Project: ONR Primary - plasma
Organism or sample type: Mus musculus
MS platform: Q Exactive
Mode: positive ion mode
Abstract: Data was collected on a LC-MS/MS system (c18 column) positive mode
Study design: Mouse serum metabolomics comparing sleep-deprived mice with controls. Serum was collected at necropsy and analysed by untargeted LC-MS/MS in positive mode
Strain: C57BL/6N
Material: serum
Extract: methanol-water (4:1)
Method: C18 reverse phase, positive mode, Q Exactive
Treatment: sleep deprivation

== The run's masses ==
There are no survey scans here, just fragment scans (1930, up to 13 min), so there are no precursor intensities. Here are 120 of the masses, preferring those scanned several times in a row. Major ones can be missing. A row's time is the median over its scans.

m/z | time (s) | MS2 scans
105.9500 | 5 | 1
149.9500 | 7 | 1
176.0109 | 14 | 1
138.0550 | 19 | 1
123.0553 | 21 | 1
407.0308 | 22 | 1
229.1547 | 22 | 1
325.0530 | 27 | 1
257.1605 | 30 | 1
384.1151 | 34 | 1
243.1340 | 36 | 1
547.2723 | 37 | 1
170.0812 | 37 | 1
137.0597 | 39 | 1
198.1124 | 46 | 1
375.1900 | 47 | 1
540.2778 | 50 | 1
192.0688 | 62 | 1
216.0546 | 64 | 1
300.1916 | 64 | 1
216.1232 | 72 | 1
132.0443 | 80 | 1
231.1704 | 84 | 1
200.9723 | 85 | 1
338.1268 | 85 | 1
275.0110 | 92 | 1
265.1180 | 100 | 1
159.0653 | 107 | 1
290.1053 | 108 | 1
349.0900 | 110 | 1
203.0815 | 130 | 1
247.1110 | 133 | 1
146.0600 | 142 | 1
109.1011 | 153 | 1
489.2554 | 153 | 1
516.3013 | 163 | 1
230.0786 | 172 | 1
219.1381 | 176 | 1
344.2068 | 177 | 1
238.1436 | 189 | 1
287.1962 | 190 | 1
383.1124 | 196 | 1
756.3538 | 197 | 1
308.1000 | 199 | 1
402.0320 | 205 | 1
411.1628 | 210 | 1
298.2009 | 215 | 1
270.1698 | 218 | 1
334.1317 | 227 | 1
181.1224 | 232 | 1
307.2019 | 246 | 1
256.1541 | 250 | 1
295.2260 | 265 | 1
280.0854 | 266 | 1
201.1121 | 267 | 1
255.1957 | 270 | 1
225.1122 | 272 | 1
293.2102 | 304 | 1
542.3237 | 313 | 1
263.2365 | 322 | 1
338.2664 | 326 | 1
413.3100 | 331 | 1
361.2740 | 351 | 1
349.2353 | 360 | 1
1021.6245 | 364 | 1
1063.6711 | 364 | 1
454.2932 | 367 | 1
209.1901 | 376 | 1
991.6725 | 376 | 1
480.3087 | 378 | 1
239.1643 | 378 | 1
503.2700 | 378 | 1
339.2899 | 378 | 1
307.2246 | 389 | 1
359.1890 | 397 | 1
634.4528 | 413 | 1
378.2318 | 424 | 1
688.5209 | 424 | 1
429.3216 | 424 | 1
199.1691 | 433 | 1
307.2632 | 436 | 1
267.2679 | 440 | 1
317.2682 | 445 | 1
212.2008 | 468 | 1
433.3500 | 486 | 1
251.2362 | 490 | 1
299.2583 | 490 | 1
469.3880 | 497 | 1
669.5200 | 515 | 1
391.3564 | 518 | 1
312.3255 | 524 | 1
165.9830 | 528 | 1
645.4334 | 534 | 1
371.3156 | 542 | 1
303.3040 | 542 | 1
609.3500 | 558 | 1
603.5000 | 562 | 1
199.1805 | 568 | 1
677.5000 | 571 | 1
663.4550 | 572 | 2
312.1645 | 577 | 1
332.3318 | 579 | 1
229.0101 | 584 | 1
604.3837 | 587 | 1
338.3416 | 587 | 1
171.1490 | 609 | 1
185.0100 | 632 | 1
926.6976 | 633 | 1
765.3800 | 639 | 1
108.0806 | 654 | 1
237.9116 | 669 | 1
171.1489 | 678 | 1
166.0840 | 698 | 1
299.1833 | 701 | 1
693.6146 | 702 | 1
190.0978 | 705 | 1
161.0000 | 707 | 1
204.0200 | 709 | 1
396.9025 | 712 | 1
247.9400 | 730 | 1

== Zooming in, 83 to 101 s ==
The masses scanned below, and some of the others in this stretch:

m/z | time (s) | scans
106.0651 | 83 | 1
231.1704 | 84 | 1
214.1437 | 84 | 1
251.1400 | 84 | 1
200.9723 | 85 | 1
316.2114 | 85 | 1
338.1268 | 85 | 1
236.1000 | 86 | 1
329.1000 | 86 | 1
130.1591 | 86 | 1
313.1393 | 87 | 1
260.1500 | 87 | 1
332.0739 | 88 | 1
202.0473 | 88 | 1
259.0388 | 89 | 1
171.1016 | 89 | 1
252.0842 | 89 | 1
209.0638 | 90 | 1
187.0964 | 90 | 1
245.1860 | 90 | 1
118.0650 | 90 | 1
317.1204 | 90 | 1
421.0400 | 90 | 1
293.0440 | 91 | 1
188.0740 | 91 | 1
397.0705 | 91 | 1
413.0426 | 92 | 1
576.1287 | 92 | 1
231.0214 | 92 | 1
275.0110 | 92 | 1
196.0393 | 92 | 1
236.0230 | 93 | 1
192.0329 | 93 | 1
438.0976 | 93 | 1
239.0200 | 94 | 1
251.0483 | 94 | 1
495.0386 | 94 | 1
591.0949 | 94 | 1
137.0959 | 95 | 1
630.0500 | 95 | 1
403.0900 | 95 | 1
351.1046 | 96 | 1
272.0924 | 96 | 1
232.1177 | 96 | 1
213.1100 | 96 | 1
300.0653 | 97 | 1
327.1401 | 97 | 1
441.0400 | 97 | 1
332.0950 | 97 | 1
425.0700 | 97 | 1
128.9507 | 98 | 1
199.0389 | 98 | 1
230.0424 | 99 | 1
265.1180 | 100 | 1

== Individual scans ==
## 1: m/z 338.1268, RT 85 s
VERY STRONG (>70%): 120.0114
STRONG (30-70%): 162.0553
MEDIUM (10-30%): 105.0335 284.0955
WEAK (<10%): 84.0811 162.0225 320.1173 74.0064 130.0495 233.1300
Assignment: Candidate ion formulas, none certain: C13H24NO7S+, score 0.55. If right, neutral C13H23NO7S, [M+H]+. Assuming C13H24NO7S+: fragment formulas: 320.1173 C13H22NO6S+, 284.0955 C13H18NO4S+, 162.0553 C9H8NO2+, 162.0225 C5H8NO3S+, 130.0495 C5H8NO3+, 120.0114 C3H6NO2S+, 105.0335 C7H5O+, 84.0811 C5H10N+, 74.0064 C2H4NS+. Mass differences fit 3 H2O to 284.0955.

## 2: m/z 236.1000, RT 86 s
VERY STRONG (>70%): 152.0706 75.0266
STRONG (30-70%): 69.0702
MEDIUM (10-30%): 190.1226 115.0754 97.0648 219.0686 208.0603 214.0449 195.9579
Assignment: By mass alone: 152.0706 C8H10NO2+, 115.0754 C6H11O2+, 97.0648 C6H9O+, 69.0702 C5H9+.

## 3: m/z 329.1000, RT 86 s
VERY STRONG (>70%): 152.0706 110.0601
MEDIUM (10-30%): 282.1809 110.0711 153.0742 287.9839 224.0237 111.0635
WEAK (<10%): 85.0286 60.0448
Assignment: By mass alone: 152.0706 C8H10NO2+, 110.0711 C5H8N3+, 110.0601 C6H8NO+, 85.0286 C4H5O2+, 60.0448 C2H6NO+. Possible markers: 110.0711 (histidine immonium).

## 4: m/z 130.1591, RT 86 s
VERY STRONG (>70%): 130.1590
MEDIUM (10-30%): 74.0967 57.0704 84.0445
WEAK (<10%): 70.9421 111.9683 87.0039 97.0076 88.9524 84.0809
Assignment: The ion is C8H20N+.

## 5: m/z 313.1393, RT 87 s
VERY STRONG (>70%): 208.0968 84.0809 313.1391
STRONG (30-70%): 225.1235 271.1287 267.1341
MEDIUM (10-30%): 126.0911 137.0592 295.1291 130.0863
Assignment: C14H21N2O6+; most likely C14H20N2O6 as [M+H]+. No structure assigned.
Structure candidates for C14H20N2O6 [M+H]+, most likely first: CC(=O)NC(CCCCNC=C1C(=O)CCOC1=O)C(=O)O (in silico): 0.05; CC(=O)NC(CCCCn1cc(O)c(=O)cc1CO)C(=O)O (in silico): 0.05; none of these: 0.90
Assigned peaks: 84.0809 = C5H10N+; 126.0911 = C7H12NO+; 130.0863 = C6H12NO2+; 137.0592 = C8H9O2+; 208.0968 = C11H14NO3+; 225.1235 = C11H17N2O3+ (C3H4O3 lost); 267.1341 = C13H19N2O4+ (CH2O2 lost); 271.1287 = C12H19N2O5+ (C2H2O lost); 295.1291 = C14H19N2O5+ (H2O lost); 313.1391 = C14H21N2O6+ precursor

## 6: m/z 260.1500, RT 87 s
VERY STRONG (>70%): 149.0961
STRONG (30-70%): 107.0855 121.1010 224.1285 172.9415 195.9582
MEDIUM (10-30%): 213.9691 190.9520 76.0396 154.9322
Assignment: Candidate ion formulas, none certain: C12H22NO5+, score 0.61. If right, neutral C12H21NO5, [M+H]+. Assuming C12H22NO5+: assigned ions: 224.1285 C12H18NO3+, 149.0961 C10H13O+, 121.1010 C9H13+, 107.0855 C8H11+, 76.0396 C2H6NO2+. Mass differences fit 2 H2O to 224.1285.

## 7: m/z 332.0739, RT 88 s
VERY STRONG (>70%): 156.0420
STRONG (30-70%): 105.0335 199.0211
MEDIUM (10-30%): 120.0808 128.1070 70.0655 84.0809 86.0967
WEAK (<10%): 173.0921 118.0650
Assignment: [M+Na]+ of C14H15NO7; a weak lead is Indoxyl-beta-glucuronide, O=C(O)C1OC(Oc2c[nH]c3ccccc23)C(O)C(O)C1O or something close to it.
Structure candidates for C14H15NO7 [M+Na]+, most likely first: Indoxyl-beta-glucuronide, O=C(O)C1OC(Oc2c[nH]c3ccccc23)C(O)C(O)C1O: 0.39; N#CC(OC1OC(C(=O)O)C(O)C(O)C1O)c1ccccc1: 0.05; O=C(OC1=NCc2ccccc21)C1OC(O)(CO)C(O)C1O: 0.05; N#CCc1ccc(OC2OC(C(=O)O)C(O)C(O)C2O)cc1 (in silico): 0.04; O=C(O)C1OC(Oc2cc3ccccc3[nH]2)C(O)C(O)C1O: 0.03; none of these: 0.44
Assigned peaks: 70.0655 = C4H8N+; 84.0809 = C5H10N+; 105.0335 = C7H5O+; 118.0650 = C8H8N+; 120.0808 = C8H10N+; 156.0420 = C8H7NNaO+; 199.0211 = C6H8NaO6+

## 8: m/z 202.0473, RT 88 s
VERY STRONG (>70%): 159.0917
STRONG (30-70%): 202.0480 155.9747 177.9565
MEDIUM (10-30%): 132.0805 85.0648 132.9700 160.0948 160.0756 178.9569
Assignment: The ion is C9H9NNaO3+. This ion alone may not settle the call. Some main peaks are unassigned, so the spectrum may be mixed.

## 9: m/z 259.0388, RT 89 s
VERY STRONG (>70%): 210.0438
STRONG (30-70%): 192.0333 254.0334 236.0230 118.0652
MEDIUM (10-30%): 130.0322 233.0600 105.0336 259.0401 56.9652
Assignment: Likely metal adduct ion.

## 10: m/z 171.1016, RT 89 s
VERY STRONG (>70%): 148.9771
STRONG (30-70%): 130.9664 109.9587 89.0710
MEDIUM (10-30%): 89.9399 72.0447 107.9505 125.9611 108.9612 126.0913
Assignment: C9H15O3+; most likely C9H14O3 as [M+H]+. No structure assigned. Some main peaks are unassigned, so the spectrum may be mixed.

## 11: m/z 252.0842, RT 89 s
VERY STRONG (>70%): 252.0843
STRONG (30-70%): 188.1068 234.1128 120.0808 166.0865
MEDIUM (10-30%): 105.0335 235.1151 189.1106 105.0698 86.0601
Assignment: By mass alone: 120.0808 C8H10N+, 86.0601 C4H8NO+. Possible markers: 120.0808 (phenylalanine immonium).

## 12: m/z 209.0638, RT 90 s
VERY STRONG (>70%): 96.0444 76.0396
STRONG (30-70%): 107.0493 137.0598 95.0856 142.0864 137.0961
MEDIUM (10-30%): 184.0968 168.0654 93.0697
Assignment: By mass alone: 137.0961 C9H13O+, 107.0493 C7H7O+, 95.0856 C7H11+, 93.0697 C7H9+, 76.0396 C2H6NO2+.

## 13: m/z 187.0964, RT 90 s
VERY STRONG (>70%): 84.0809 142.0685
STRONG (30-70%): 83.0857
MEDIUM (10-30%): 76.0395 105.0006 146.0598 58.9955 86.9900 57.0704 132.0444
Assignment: By mass alone: 84.0809 C5H10N+, 83.0857 C6H11+, 57.0704 C4H9+. Possible markers: 84.0809 (lysine or pipecolate immonium).

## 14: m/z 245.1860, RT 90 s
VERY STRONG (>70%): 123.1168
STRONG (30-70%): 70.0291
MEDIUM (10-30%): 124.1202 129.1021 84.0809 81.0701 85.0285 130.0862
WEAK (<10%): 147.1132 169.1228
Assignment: C12H25N2O3+; most likely C12H21NO3 as [M+NH4]+. No structure assigned.
Assigned peaks: 70.0291 = C3H4NO+; 81.0701 = C6H9+; 84.0809 = C5H10N+; 85.0285 = C4H5O2+; 123.1168 = C9H15+; 129.1021 = C6H13N2O+; 130.0862 = C6H12NO2+; 147.1132 = C6H15N2O2+ (C6H10O lost); 169.1228 = C10H17O2+ (C2H8N2O lost)

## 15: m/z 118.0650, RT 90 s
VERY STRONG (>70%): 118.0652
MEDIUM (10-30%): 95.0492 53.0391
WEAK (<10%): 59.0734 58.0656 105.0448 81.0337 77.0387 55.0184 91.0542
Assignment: The ion is C8H8N+.

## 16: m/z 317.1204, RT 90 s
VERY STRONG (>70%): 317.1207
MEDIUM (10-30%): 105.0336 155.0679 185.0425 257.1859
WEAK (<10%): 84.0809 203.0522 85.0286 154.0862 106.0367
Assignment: Mass differences fit C6H10O5 to 155.0679. By mass alone: 154.0862 C8H12NO2+, 85.0286 C4H5O2+, 84.0809 C5H10N+. Possible markers: 84.0809 (lysine or pipecolate immonium).

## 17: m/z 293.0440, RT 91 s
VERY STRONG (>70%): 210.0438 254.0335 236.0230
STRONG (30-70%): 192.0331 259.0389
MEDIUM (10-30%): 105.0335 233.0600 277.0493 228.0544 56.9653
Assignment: Likely calcium adduct ion: CaC11H13N2O5+.

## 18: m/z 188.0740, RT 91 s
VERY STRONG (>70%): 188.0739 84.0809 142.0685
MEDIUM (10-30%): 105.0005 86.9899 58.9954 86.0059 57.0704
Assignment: C8H14NO2S+; most likely C8H13NO2S as [M+H]+. No structure assigned.
Structure candidates for C8H13NO2S [M+H]+, most likely first: 2-butan-2-yl-4,5-dihydro-1,3-thiazole-4-carboxylic acid, CCC(C)C1=NC(C(=O)O)CS1: 0.34; CCCCC1=NC(C(=O)O)CS1 (in silico): 0.11; none of these: 0.55
Assigned peaks: 57.0704 = C4H9+; 58.9954 = C2H3S+; 84.0809 = C5H10N+; 86.0059 = C3H4NS+; 86.9899 = C3H3OS+; 105.0005 = C3H5O2S+ (C5H9N lost); 142.0685 = C7H12NS+ (CH2O2 lost); 188.0739 = C8H14NO2S+ precursor

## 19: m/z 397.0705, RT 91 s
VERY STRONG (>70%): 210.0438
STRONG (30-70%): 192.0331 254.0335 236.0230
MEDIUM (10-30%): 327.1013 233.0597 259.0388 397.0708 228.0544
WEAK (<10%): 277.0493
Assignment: Candidate ion formulas, none certain: C16H17N2O8S+, score 0.38.

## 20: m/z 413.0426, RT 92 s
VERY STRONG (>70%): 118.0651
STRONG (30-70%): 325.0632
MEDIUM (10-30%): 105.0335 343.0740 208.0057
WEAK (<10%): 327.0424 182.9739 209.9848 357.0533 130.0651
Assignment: Likely iron adduct ion: FeC18H17N2O6+.

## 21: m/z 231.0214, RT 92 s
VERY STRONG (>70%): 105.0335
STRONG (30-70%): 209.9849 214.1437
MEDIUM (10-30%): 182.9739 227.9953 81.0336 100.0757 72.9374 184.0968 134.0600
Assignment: Not annotated.

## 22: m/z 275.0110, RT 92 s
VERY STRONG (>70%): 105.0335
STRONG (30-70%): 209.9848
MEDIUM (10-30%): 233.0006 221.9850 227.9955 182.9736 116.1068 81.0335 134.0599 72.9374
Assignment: Likely iron adduct ion: FeC11H11N2O3+.

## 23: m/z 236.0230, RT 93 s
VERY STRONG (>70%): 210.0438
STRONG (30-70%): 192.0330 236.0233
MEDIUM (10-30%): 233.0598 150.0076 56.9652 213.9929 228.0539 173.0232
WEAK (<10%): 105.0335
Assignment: Mass differences fit CO2 to 192.0330.

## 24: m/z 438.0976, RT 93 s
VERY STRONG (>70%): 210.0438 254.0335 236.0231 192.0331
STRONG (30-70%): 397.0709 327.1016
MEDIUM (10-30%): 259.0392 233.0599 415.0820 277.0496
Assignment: Candidate ion formulas, none certain: C18H20N3O8S+, score 0.14; C21H21NNaO6S+, score 0.13.

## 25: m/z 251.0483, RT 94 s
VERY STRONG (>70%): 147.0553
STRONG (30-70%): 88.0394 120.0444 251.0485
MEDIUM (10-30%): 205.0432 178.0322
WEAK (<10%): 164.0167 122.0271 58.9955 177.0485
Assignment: C11H11N2O3S+; most likely C11H10N2O3S as [M+H]+. No structure assigned.
Structure candidates for C11H10N2O3S [M+H]+, most likely first: O=C(O)C1CSC2(N1)C(=O)Nc1ccccc12: 0.26; O=C(O)C1CSC2Nc3ccccc3C(=O)N21 (in silico): 0.09; none of these: 0.65
Assigned peaks: 58.9955 = C2H3S+; 88.0394 = C3H6NO2+; 120.0444 = C7H6NO+; 147.0553 = C8H7N2O+; 164.0167 = C8H6NOS+ (C3H5NO2 lost); 177.0485 = C9H9N2S+ (C2H2O3 lost); 178.0322 = C9H8NOS+ (C2H3NO2 lost); 205.0432 = C10H9N2OS+ (CH2O2 lost); 251.0485 = C11H11N2O3S+ precursor

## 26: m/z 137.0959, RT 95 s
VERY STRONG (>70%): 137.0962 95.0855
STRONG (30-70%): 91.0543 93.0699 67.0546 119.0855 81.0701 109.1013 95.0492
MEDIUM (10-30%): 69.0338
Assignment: The ion is C9H13O+.
Assigned peaks: 67.0546 = C5H7+ (C4H6O lost); 69.0338 = C4H5O+ (C5H8 lost); 81.0701 = C6H9+ (C3H4O lost); 91.0543 = C7H7+ (C2H6O lost); 93.0699 = C7H9+ (C2H4O lost); 95.0492 = C6H7O+ (C3H6 lost); 95.0855 = C7H11+ (C2H2O lost); 109.1013 = C8H13+ (CO lost); 119.0855 = C9H11+ (H2O lost); 137.0962 = C9H13O+ precursor

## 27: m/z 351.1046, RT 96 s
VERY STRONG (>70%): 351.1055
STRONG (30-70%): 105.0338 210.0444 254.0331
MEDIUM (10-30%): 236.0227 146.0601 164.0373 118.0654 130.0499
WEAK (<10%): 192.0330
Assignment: By mass alone: 130.0499 C5H8NO3+, 118.0654 C8H8N+.

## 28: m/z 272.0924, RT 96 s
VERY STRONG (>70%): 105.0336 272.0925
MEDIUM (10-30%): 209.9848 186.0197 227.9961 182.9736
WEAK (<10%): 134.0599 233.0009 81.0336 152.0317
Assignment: Likely iron adduct ion: FeC9H23NO3Na+.

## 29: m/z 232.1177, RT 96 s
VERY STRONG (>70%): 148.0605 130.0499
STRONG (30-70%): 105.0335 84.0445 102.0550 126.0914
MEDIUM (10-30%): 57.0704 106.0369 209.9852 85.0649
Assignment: C10H18NO5+; most likely C10H17NO5 as [M+H]+. No structure assigned.
Structure candidates for C10H17NO5 [M+H]+, most likely first: CC(C)CC(=O)NC(CCC(=O)O)C(=O)O: 0.39; 2-(2-methylbutanoylamino)pentanedioic acid, CCC(C)C(=O)NC(CCC(=O)O)C(=O)O: 0.11; Glu-C5:0, CCCCC(=O)NC(CCC(=O)O)C(=O)O (in silico): 0.04; none of these: 0.46
Assigned peaks: 57.0704 = C4H9+; 84.0445 = C4H6NO+; 85.0649 = C5H9O+; 102.0550 = C4H8NO2+; 105.0335 = C7H5O+; 126.0914 = C7H12NO+; 130.0499 = C5H8NO3+; 148.0605 = C5H10NO4+ (C5H8O lost)

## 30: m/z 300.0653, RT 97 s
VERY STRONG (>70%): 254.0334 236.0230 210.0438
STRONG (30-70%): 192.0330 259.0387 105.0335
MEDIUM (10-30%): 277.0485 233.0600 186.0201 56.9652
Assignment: Not annotated.

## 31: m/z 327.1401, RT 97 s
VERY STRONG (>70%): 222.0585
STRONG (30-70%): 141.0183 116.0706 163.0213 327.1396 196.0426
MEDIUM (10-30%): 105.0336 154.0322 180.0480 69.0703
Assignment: By mass alone: 116.0706 C5H10NO2+, 69.0703 C5H9+.

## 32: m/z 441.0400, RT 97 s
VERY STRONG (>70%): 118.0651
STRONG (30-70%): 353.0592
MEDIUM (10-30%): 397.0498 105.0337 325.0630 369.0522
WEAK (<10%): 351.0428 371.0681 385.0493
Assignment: Candidate ion formulas, none certain: C15H18N2NaO8S2+, score 0.08. Mass differences fit CO2 to 397.0498. By mass alone: 118.0651 C8H8N+.

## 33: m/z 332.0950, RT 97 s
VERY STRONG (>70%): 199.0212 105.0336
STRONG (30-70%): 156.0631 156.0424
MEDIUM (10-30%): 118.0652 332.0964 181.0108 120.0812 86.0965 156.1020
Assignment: Candidate ion formulas, none certain: C11H19NNaO9+, score 0.46. Mass differences fit C6H8O6 to 156.0631. By mass alone: 120.0812 C8H10N+, 118.0652 C8H8N+, 86.0965 C5H12N+.

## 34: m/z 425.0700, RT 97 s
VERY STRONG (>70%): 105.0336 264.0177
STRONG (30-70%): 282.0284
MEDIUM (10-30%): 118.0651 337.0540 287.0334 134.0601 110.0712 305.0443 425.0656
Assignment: By mass alone: 118.0651 C8H8N+, 110.0712 C5H8N3+.

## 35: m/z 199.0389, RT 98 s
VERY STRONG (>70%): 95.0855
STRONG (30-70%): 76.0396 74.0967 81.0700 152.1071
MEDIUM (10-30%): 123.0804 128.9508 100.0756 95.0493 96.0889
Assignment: By mass alone: 76.0396 C2H6NO2+.

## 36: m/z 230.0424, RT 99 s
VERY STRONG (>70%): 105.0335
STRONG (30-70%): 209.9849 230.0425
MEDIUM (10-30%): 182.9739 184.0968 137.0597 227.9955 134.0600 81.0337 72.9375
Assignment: Ion formula probably C10H9NNaO4+. This ion alone may not settle the call.
Assigned peaks: 81.0337 = C5H5O+; 105.0335 = C7H5O+; 134.0600 = C8H8NO+ (C2HNaO3 lost); 137.0597 = C8H9O2+ (C2NNaO2 lost); 230.0425 = C10H9NNaO4+ precursor

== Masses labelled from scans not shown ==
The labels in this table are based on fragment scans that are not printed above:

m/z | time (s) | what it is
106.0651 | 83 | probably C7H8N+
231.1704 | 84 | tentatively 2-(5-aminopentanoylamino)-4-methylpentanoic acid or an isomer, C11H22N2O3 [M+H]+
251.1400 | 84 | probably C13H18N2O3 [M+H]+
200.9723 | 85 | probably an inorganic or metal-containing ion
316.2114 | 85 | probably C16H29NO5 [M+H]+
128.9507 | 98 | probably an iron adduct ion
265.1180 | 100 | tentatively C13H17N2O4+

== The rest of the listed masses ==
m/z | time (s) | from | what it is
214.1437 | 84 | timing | probably [M+H-NH3]+ of the molecule that gives 231.1704 (C11H22N2O3)
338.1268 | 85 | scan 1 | unlabelled
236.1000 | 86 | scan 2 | unlabelled
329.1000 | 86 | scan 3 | unlabelled
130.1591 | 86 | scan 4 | probably C8H20N+
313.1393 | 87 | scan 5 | probably C14H20N2O6 [M+H]+
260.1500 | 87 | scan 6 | unlabelled
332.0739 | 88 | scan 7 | tentatively Indoxyl-beta-glucuronide or an isomer, C14H15NO7 [M+Na]+
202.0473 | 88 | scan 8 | probably C9H9NNaO3+ (the spectrum may be mixed)
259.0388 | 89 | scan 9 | probably a metal adduct ion
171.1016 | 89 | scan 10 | probably C9H14O3 [M+H]+ (the spectrum may be mixed)
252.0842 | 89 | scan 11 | unlabelled
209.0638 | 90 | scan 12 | unlabelled
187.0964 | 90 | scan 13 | unlabelled
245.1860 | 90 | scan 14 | probably C12H21NO3 [M+NH4]+
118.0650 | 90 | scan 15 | probably C8H8N+
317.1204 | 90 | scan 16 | unlabelled
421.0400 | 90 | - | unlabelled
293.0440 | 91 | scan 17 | probably a calcium adduct ion
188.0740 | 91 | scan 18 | probably C8H13NO2S [M+H]+
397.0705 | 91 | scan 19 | unlabelled
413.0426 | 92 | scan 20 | probably an iron adduct ion
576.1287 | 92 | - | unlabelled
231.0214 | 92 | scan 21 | unlabelled
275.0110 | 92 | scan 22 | probably an iron adduct ion
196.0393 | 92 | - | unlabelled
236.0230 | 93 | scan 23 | unlabelled
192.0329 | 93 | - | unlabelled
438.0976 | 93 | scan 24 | unlabelled
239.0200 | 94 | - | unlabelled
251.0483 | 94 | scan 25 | probably C11H10N2O3S [M+H]+
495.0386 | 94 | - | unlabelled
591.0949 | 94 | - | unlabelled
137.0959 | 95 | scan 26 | C9H13O+
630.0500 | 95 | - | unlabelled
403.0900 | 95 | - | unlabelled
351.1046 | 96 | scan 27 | unlabelled
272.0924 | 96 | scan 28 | probably an iron adduct ion
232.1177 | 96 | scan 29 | probably C10H17NO5 [M+H]+
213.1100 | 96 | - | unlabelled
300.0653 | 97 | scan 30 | unlabelled
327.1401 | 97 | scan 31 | unlabelled
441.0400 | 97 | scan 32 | unlabelled
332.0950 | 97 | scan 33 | unlabelled
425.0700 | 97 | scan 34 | unlabelled
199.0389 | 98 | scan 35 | unlabelled
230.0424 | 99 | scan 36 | tentatively C10H9NNaO4+

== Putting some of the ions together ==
- At 84 s, 2 masses probably come from one molecule, tentatively 2-(5-aminopentanoylamino)-4-methylpentanoic acid or an isomer (C11H22N2O3): 231.1704 [M+H]+ and 214.1437 [M+H-NH3]+.